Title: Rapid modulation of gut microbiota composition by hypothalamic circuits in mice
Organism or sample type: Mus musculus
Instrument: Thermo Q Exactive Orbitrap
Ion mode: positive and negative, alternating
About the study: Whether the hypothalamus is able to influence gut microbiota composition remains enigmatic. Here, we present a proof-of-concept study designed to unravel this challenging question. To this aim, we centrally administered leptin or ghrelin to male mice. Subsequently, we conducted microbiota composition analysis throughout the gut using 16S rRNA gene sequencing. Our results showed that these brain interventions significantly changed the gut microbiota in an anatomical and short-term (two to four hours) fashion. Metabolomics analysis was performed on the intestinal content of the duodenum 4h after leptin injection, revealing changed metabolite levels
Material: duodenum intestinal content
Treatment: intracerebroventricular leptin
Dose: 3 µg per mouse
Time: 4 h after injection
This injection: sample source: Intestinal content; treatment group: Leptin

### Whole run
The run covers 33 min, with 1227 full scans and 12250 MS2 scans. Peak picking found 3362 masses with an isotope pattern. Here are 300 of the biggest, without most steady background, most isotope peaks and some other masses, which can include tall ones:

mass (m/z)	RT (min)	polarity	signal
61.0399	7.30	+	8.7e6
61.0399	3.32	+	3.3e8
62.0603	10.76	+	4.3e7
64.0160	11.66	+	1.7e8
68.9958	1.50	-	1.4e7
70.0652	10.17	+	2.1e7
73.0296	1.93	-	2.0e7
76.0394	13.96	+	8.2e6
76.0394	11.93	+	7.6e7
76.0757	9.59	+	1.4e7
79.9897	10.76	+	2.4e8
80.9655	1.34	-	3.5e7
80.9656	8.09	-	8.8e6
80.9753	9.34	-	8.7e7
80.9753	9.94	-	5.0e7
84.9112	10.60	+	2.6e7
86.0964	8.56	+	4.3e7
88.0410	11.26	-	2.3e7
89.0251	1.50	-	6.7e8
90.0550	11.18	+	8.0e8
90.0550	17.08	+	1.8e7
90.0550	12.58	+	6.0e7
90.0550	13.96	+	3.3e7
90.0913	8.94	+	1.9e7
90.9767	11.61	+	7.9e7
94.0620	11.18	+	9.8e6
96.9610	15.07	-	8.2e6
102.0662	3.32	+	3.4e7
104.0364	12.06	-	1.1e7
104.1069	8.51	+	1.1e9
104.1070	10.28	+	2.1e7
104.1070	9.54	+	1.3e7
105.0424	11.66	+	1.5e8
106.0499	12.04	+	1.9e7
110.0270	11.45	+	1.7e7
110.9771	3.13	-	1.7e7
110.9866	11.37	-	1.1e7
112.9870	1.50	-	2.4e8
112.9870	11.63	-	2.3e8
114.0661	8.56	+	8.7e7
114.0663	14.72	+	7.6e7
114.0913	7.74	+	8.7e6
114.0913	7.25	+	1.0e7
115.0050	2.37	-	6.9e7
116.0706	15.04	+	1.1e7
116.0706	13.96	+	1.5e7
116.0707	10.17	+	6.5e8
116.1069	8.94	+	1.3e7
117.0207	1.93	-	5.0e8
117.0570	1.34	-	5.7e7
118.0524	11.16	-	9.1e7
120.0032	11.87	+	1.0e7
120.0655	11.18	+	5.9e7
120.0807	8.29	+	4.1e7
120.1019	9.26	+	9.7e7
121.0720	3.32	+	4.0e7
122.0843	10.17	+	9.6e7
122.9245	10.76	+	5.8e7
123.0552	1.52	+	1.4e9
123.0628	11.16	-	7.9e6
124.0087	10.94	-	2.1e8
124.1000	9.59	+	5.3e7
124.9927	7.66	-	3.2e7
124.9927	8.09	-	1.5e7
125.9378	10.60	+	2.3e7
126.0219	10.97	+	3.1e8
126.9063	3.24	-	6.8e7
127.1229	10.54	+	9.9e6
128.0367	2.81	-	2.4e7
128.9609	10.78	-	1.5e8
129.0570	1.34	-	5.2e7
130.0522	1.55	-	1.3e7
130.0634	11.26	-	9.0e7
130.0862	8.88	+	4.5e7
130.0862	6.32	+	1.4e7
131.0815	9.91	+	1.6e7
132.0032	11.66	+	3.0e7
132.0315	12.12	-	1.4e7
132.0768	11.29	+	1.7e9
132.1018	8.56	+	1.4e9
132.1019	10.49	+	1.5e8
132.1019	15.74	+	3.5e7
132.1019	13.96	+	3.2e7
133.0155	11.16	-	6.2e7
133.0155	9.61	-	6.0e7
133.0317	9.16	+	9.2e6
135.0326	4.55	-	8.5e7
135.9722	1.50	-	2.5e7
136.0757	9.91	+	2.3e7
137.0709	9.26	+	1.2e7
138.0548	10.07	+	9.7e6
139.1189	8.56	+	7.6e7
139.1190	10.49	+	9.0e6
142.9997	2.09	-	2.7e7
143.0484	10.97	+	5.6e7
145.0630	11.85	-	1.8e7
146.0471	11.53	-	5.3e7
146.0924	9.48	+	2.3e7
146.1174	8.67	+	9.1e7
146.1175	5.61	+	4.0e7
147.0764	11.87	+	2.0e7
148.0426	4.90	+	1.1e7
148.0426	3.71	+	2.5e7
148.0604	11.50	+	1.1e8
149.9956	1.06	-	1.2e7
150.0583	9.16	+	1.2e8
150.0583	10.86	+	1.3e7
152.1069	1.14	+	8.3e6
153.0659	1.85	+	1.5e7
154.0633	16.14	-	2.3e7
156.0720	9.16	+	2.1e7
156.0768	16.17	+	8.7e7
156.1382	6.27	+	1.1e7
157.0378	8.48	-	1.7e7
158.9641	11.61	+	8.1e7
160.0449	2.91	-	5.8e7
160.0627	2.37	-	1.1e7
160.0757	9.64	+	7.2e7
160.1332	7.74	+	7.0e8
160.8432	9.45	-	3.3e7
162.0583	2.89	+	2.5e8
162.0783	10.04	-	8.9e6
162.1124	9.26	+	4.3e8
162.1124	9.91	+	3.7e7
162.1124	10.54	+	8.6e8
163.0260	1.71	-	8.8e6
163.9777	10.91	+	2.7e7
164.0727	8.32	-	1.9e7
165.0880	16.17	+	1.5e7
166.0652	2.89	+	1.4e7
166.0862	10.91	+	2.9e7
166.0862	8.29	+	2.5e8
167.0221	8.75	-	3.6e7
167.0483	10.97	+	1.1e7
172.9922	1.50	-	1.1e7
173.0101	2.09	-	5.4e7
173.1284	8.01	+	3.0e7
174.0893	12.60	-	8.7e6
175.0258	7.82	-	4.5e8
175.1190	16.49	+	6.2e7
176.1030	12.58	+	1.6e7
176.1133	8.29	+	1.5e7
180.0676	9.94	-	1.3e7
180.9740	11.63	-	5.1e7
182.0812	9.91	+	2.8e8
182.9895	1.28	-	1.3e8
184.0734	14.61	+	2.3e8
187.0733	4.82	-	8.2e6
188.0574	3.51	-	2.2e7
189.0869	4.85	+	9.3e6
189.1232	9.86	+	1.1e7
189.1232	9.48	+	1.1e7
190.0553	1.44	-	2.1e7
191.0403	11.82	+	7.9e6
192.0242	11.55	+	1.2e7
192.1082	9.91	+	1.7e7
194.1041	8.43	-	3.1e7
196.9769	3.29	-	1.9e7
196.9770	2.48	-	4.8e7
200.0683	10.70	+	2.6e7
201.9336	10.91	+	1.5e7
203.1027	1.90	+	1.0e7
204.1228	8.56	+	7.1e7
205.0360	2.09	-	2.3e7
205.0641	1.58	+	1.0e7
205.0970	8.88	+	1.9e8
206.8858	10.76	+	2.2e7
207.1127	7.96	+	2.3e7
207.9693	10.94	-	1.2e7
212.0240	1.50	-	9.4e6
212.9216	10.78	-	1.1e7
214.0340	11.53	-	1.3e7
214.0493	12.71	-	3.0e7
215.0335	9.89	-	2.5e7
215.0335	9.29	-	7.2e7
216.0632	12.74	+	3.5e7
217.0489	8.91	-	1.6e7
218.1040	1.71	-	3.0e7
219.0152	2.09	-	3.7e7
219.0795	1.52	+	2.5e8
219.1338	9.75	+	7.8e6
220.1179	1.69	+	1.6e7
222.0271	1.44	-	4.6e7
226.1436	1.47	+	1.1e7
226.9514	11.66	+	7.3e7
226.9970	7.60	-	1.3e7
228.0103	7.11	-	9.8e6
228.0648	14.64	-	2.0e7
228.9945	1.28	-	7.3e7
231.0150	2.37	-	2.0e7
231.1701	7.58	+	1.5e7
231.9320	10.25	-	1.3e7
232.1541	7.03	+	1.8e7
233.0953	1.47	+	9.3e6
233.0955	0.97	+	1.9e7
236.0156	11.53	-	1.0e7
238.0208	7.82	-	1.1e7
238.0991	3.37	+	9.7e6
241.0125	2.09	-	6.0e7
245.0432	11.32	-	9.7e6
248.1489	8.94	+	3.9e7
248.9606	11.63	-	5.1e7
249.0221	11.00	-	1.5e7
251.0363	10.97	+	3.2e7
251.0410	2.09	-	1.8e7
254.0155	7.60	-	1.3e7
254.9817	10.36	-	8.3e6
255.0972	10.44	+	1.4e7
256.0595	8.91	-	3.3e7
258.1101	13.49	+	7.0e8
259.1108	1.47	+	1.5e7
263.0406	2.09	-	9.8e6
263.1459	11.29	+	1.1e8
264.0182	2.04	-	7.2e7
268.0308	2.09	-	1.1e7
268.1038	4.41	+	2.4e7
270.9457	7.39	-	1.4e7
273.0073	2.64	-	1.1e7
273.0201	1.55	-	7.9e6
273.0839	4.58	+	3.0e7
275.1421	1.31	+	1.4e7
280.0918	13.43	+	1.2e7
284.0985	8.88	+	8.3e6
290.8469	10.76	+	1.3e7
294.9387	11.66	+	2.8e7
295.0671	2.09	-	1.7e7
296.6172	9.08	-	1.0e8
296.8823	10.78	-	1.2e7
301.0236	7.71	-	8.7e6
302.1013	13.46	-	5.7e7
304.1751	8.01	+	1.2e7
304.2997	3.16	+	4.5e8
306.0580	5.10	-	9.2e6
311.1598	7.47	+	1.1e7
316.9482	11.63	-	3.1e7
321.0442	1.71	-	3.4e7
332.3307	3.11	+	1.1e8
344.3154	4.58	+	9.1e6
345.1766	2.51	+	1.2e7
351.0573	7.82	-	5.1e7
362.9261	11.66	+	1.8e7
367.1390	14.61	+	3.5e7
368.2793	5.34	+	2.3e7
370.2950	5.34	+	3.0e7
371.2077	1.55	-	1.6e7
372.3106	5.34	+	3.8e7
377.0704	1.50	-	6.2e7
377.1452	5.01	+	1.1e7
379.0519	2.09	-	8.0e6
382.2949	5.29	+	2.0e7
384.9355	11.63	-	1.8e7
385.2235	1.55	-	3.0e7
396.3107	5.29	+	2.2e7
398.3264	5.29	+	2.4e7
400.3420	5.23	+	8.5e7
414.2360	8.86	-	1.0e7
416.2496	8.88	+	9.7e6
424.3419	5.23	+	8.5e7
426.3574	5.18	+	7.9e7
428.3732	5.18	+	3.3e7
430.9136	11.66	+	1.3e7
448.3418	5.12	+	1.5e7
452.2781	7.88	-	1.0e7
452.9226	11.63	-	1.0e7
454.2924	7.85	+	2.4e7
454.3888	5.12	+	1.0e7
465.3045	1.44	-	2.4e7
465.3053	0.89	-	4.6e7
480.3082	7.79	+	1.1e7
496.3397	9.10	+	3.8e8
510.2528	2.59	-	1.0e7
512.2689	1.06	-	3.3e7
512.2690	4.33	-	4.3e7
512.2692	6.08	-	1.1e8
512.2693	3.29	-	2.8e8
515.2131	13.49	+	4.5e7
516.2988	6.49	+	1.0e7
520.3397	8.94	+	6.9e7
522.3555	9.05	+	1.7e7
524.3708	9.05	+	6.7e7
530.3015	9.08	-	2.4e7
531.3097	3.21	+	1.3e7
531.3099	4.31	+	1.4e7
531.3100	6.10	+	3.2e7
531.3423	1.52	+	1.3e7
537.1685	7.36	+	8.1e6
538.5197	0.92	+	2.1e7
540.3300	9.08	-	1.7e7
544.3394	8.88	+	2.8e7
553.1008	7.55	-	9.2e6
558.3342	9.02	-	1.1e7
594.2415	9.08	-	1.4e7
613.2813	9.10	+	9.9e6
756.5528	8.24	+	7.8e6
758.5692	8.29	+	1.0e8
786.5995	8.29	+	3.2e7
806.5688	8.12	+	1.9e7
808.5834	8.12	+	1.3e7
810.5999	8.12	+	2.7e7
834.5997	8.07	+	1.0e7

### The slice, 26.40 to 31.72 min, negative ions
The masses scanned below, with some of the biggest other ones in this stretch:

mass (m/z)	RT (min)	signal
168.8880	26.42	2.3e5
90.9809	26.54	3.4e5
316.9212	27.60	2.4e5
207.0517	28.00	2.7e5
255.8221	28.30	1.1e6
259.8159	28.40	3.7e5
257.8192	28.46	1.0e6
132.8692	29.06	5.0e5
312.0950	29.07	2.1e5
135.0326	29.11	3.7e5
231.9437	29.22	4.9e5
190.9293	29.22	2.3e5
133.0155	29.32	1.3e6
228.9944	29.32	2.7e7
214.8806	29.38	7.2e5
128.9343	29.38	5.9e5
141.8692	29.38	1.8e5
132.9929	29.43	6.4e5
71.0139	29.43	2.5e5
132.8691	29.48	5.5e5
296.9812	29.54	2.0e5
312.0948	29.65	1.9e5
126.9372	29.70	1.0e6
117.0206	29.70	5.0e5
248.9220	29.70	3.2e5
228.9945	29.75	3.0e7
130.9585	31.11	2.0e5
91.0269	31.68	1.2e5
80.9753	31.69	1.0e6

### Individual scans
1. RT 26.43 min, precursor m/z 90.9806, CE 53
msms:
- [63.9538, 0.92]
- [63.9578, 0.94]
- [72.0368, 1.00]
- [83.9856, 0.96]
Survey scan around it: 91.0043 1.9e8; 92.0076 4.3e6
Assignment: Reads as inorganic or metal-containing ion. Confidence 0.65. The spectrum may be mixed.

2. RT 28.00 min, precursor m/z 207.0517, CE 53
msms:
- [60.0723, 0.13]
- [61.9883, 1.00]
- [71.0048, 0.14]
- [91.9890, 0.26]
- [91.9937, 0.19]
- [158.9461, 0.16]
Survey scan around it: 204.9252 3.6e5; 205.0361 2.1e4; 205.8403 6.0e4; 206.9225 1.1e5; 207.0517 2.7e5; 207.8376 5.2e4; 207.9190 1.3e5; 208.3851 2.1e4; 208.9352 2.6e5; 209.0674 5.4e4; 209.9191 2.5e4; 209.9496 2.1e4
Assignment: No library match. Candidate ion formulas, none certain: C8H7N4O3- 0.10.

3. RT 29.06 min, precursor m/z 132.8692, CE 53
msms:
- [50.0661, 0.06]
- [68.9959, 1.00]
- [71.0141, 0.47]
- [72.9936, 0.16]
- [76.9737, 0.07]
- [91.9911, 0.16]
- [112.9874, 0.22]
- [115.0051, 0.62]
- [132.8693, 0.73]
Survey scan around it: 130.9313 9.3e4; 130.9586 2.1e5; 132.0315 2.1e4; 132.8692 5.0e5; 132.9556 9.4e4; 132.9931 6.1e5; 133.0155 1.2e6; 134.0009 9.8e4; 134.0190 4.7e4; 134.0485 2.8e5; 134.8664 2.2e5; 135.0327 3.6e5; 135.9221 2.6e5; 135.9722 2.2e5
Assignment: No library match. Formula: undetermined. The spectrum may be mixed.

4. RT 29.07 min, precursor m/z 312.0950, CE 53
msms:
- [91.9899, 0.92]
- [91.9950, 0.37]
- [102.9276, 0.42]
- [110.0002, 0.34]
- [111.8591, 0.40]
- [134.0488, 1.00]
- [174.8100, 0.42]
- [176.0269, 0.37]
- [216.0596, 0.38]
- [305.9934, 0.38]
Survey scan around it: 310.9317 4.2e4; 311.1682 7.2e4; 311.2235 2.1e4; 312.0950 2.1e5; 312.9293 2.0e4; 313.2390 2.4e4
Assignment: Tentatively Adenosine, Nc1ncnc2c1ncn2C1OC(CO)C(O)C1O (C10H13N5O4, [M+HCOO]-). Much of the strong signal is not assigned to this ion.

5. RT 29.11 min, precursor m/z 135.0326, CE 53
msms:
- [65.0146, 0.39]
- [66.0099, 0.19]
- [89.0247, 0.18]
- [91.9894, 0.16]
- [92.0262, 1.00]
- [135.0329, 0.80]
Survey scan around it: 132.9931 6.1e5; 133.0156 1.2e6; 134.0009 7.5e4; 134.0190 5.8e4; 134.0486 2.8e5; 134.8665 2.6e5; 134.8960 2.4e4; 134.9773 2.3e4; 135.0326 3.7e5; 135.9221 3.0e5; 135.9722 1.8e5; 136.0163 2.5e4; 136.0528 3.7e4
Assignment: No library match. Formula: undetermined. Losses from the precursor: HNCO to 92.0262.

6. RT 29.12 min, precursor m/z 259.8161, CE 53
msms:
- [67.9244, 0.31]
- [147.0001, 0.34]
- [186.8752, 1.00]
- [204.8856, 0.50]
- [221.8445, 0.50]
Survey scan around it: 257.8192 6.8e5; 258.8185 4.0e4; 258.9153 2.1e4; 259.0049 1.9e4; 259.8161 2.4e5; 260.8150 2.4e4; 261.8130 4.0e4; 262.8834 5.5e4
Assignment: Reads as inorganic or metal-containing ion. Confidence 0.65.

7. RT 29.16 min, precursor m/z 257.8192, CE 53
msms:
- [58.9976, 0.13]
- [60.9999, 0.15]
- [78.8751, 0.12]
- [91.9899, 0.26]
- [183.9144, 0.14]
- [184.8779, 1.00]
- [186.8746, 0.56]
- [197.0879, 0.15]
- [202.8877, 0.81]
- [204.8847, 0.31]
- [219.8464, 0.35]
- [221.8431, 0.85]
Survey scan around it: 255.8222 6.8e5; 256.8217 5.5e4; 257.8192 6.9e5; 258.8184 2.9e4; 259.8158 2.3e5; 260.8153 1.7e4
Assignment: Reads as inorganic or metal-containing ion. Confidence 0.80.

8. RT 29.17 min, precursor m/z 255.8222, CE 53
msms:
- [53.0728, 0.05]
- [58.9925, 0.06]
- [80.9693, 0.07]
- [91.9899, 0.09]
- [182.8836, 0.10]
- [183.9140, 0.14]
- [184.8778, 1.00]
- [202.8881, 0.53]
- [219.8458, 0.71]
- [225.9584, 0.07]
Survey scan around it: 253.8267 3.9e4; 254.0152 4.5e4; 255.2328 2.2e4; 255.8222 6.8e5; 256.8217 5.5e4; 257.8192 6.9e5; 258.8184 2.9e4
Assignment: Reads as inorganic or metal-containing ion. Confidence 0.80.

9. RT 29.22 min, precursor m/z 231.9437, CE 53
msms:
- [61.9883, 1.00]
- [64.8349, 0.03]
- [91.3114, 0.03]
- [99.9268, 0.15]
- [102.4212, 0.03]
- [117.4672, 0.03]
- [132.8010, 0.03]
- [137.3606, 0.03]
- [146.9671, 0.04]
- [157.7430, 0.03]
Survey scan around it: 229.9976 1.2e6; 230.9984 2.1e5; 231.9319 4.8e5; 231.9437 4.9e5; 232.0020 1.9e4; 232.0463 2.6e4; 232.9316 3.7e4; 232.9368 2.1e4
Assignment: Reads as inorganic or metal-containing ion. A better scan would help confirm this. Confidence 0.78. The spectrum may be mixed.

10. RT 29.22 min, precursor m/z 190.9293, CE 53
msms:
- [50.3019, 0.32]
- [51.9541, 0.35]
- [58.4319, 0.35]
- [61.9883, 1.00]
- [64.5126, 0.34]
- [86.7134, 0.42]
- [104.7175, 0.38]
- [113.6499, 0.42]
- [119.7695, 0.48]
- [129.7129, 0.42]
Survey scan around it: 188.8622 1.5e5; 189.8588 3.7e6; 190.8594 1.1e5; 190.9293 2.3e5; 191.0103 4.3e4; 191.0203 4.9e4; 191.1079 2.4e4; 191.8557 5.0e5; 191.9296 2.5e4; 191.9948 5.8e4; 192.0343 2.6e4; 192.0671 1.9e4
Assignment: Reads as inorganic or metal-containing ion. A better scan would help confirm this. Confidence 0.78. The spectrum may be mixed.

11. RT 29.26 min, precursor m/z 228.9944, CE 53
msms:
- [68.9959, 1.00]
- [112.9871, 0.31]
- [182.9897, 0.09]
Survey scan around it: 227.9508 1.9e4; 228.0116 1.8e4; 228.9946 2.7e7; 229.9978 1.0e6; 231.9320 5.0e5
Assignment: Tentative composition C4H3F6O4-. Confidence 0.84.
Fragment ions: 182.9897: C3HF6O2- (CH2O2 lost); 68.9959: CF3-

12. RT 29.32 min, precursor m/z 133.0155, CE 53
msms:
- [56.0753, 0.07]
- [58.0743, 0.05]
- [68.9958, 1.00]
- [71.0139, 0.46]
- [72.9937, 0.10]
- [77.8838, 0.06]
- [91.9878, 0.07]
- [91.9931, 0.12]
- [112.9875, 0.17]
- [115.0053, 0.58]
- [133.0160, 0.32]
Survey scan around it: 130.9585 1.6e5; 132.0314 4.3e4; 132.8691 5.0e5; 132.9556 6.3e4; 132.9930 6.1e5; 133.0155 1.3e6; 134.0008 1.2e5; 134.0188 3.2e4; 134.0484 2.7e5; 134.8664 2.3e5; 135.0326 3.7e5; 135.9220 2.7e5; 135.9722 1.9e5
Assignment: Tentative composition C5HN4O-. A better scan would help confirm this.

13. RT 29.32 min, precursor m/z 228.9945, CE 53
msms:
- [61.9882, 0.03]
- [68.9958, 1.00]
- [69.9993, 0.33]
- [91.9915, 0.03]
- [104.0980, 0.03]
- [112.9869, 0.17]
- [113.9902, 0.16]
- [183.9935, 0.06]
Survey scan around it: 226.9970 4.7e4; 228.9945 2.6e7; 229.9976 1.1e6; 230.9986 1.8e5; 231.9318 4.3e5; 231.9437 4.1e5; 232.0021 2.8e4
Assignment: Tentative composition C4H3F6O4-. A better scan would help confirm this. Confidence 0.80.
Fragment ions: 68.9958: CF3-

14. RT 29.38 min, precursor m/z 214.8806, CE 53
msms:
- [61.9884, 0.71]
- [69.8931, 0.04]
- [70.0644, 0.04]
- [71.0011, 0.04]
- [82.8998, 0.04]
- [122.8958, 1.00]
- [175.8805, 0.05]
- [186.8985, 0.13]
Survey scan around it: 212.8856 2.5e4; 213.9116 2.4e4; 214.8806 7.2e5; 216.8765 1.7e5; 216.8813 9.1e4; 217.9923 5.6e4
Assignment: Reads as inorganic or metal-containing ion. Confidence 0.80.

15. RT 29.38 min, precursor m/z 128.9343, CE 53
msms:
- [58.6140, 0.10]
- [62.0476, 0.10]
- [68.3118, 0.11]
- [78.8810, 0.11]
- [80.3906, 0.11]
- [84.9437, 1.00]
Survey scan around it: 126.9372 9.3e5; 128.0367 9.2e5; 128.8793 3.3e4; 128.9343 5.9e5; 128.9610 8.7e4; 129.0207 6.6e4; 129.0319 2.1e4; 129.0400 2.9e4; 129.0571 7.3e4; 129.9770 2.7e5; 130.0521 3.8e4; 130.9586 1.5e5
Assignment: Reads as inorganic or metal-containing ion. A better scan would help confirm this. Confidence 0.78.

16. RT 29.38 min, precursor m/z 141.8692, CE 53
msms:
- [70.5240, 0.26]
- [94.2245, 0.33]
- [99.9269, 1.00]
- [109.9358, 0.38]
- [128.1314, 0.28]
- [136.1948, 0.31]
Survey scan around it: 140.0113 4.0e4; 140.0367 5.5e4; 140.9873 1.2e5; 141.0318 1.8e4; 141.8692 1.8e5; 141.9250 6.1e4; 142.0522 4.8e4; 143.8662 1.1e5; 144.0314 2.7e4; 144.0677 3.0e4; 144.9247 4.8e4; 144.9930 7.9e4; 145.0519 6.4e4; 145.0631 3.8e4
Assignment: Reads as inorganic or metal-containing ion. A better scan would help confirm this. Confidence 0.78.

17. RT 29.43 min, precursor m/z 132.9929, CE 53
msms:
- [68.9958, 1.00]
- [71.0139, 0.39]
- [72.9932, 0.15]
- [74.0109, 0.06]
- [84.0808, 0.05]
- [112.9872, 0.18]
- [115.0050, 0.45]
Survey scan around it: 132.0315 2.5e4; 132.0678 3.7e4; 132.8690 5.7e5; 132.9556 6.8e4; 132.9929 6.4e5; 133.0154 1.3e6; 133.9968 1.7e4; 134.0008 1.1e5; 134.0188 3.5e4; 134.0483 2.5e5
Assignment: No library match. Formula: undetermined. Fragments with one fitting formula: 71.0139 C3H3O2-. The spectrum may be mixed.

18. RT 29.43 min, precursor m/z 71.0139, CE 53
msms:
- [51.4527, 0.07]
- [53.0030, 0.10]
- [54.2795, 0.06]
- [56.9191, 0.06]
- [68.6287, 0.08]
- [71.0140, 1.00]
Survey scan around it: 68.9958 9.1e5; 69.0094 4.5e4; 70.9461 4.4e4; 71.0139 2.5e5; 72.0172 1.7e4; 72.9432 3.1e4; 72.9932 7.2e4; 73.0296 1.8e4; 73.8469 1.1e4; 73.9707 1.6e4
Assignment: Composition C3H3O2-; not identified further.

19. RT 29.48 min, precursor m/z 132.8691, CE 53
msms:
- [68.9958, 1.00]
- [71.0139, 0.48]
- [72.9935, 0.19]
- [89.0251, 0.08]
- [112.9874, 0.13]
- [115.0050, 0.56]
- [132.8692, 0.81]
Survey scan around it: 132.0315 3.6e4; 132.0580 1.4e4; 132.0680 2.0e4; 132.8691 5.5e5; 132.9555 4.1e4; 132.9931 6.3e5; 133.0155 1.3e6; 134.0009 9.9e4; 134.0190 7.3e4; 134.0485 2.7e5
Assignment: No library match. Formula: undetermined. The spectrum may be mixed.

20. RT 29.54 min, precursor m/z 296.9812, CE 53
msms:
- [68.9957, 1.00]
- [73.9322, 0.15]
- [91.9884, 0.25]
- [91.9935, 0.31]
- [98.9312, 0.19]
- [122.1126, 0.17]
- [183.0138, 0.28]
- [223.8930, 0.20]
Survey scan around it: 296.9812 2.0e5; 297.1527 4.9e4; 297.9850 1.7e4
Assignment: Tentative composition C5H4F6NaO6-. This ion alone may not settle the call. Much of the strong signal is not assigned to this ion.

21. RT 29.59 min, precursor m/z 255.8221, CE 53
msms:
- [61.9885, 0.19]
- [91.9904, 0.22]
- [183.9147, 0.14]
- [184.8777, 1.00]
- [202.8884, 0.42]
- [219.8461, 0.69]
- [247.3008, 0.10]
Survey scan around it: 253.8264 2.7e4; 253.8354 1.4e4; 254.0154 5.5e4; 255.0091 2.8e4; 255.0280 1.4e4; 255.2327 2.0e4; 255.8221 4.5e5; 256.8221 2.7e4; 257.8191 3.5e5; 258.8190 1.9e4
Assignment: Reads as inorganic or metal-containing ion. Confidence 0.80.

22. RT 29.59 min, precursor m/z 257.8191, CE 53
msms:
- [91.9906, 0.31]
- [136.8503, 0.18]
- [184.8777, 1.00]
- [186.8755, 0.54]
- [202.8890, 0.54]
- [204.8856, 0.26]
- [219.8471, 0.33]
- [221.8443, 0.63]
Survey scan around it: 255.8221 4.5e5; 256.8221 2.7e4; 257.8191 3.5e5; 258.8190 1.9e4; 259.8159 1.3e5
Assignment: Reads as inorganic or metal-containing ion. Confidence 0.80.

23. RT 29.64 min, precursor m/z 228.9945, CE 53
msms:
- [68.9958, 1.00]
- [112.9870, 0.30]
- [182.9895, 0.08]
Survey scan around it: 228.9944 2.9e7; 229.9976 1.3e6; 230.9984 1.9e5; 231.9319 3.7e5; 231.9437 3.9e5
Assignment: Tentative composition C4H3F6O4-. Confidence 0.84.
Fragment ions: 182.9895: C3HF6O2- (CH2O2 lost); 68.9958: CF3-

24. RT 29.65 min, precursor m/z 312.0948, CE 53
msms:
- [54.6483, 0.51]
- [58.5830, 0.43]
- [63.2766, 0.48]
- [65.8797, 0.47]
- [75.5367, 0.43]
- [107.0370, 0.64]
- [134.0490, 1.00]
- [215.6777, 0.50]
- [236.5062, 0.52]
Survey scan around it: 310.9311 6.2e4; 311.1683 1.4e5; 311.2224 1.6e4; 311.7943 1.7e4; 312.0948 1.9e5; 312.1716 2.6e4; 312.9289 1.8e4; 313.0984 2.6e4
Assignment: [M+HCOO]- of C10H13N5O4; probably Adenosine, Nc1ncnc2c1ncn2C1OC(CO)C(O)C1O or a near isomer. Much of the strong signal is not assigned to this ion.

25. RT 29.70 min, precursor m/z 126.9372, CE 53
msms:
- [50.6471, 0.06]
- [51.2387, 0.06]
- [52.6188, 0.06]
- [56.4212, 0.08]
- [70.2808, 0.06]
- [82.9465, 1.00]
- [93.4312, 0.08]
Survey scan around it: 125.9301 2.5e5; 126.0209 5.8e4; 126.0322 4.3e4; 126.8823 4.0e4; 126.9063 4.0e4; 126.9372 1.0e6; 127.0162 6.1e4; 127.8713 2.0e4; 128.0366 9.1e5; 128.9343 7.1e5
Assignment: Reads as inorganic or metal-containing ion. A better scan would help confirm this. Confidence 0.78.

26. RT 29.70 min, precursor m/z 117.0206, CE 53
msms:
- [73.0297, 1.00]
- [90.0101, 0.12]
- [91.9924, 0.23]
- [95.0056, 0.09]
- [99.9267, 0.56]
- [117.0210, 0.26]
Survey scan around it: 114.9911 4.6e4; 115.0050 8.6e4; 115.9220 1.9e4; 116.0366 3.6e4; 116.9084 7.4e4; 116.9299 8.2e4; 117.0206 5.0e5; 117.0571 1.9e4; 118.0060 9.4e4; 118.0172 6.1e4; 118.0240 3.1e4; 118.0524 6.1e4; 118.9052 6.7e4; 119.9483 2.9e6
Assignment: Reads as inorganic or metal-containing ion. A better scan would help confirm this. Confidence 0.78.

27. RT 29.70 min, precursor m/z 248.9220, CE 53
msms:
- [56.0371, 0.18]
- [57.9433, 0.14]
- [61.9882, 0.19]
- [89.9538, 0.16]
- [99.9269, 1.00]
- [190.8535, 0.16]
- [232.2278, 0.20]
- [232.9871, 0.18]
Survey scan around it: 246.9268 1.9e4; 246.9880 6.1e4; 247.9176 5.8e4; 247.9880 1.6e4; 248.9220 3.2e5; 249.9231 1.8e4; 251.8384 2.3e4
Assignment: Reads as inorganic or metal-containing ion. Confidence 0.80.

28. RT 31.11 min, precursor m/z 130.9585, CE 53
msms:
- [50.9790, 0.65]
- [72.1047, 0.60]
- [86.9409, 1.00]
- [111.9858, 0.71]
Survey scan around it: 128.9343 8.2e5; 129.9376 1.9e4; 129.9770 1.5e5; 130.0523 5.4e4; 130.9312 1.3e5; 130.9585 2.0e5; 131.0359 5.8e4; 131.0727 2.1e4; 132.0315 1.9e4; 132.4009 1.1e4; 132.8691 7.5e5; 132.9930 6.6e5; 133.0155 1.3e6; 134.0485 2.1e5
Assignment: Reads as inorganic or metal-containing ion. Confidence 0.65. The spectrum may be mixed.

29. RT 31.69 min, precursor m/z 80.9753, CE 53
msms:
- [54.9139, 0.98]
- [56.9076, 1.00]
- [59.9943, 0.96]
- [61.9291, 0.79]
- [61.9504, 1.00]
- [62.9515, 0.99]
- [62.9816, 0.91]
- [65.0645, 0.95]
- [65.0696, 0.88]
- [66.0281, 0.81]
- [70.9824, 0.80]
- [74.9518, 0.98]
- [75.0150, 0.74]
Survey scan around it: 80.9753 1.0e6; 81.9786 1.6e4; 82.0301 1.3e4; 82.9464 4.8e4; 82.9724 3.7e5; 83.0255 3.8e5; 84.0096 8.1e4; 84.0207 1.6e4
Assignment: Reads as inorganic or metal-containing ion. Confidence 0.65.

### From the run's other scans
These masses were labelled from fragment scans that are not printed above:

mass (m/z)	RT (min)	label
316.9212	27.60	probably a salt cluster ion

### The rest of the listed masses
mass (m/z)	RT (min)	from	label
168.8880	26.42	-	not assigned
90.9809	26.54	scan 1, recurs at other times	probably an inorganic or metal-containing ion (perhaps background, or a peak's tail)
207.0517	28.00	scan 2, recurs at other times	not assigned (perhaps background, or a peak's tail)
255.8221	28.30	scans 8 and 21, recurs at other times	probably an inorganic or metal-containing ion (perhaps background, or a peak's tail)
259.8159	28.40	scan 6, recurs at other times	probably an inorganic or metal-containing ion (perhaps background, or a peak's tail)
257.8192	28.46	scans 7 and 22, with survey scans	probably an isotope peak of 255.8221
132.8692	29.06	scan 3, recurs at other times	not assigned (perhaps background, or a peak's tail)
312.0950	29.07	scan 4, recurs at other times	tentatively Adenosine, C10H13N5O4 [M+HCOO]- (the spectrum may be mixed) (perhaps background, or a peak's tail)
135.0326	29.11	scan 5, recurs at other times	not assigned (perhaps background, or a peak's tail)
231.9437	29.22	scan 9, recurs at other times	probably an inorganic or metal-containing ion (perhaps background, or a peak's tail)
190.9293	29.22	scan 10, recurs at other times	probably an inorganic or metal-containing ion (perhaps background, or a peak's tail)
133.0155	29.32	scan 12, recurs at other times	tentatively C5HN4O- (perhaps background, or a peak's tail)
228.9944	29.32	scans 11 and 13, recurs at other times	tentatively C4H3F6O4- (perhaps background, or a peak's tail)
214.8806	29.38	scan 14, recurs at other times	probably an inorganic or metal-containing ion (perhaps background, or a peak's tail)
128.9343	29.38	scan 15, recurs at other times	probably an inorganic or metal-containing ion (perhaps background, or a peak's tail)
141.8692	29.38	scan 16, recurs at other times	probably an inorganic or metal-containing ion (perhaps background, or a peak's tail)
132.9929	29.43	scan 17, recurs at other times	not assigned (perhaps background, or a peak's tail)
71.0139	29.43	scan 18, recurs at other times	probably C3H3O2- (perhaps background, or a peak's tail)
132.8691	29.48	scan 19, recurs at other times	not assigned (perhaps background, or a peak's tail)
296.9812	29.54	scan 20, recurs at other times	tentatively C5H4F6NaO6- (the spectrum may be mixed) (perhaps background, or a peak's tail)
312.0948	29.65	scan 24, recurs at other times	likely Adenosine or an isomer, C10H13N5O4 [M+HCOO]- (the spectrum may be mixed) (perhaps background, or a peak's tail)
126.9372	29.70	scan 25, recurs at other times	probably an inorganic or metal-containing ion (perhaps background, or a peak's tail)
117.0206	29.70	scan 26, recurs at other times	probably an inorganic or metal-containing ion (perhaps background, or a peak's tail)
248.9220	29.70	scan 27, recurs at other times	probably an inorganic or metal-containing ion (perhaps background, or a peak's tail)
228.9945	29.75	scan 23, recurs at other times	tentatively C4H3F6O4- (perhaps background, or a peak's tail)
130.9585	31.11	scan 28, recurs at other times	probably an inorganic or metal-containing ion (perhaps background, or a peak's tail)
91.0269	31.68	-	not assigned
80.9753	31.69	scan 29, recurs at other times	probably an inorganic or metal-containing ion (perhaps background, or a peak's tail)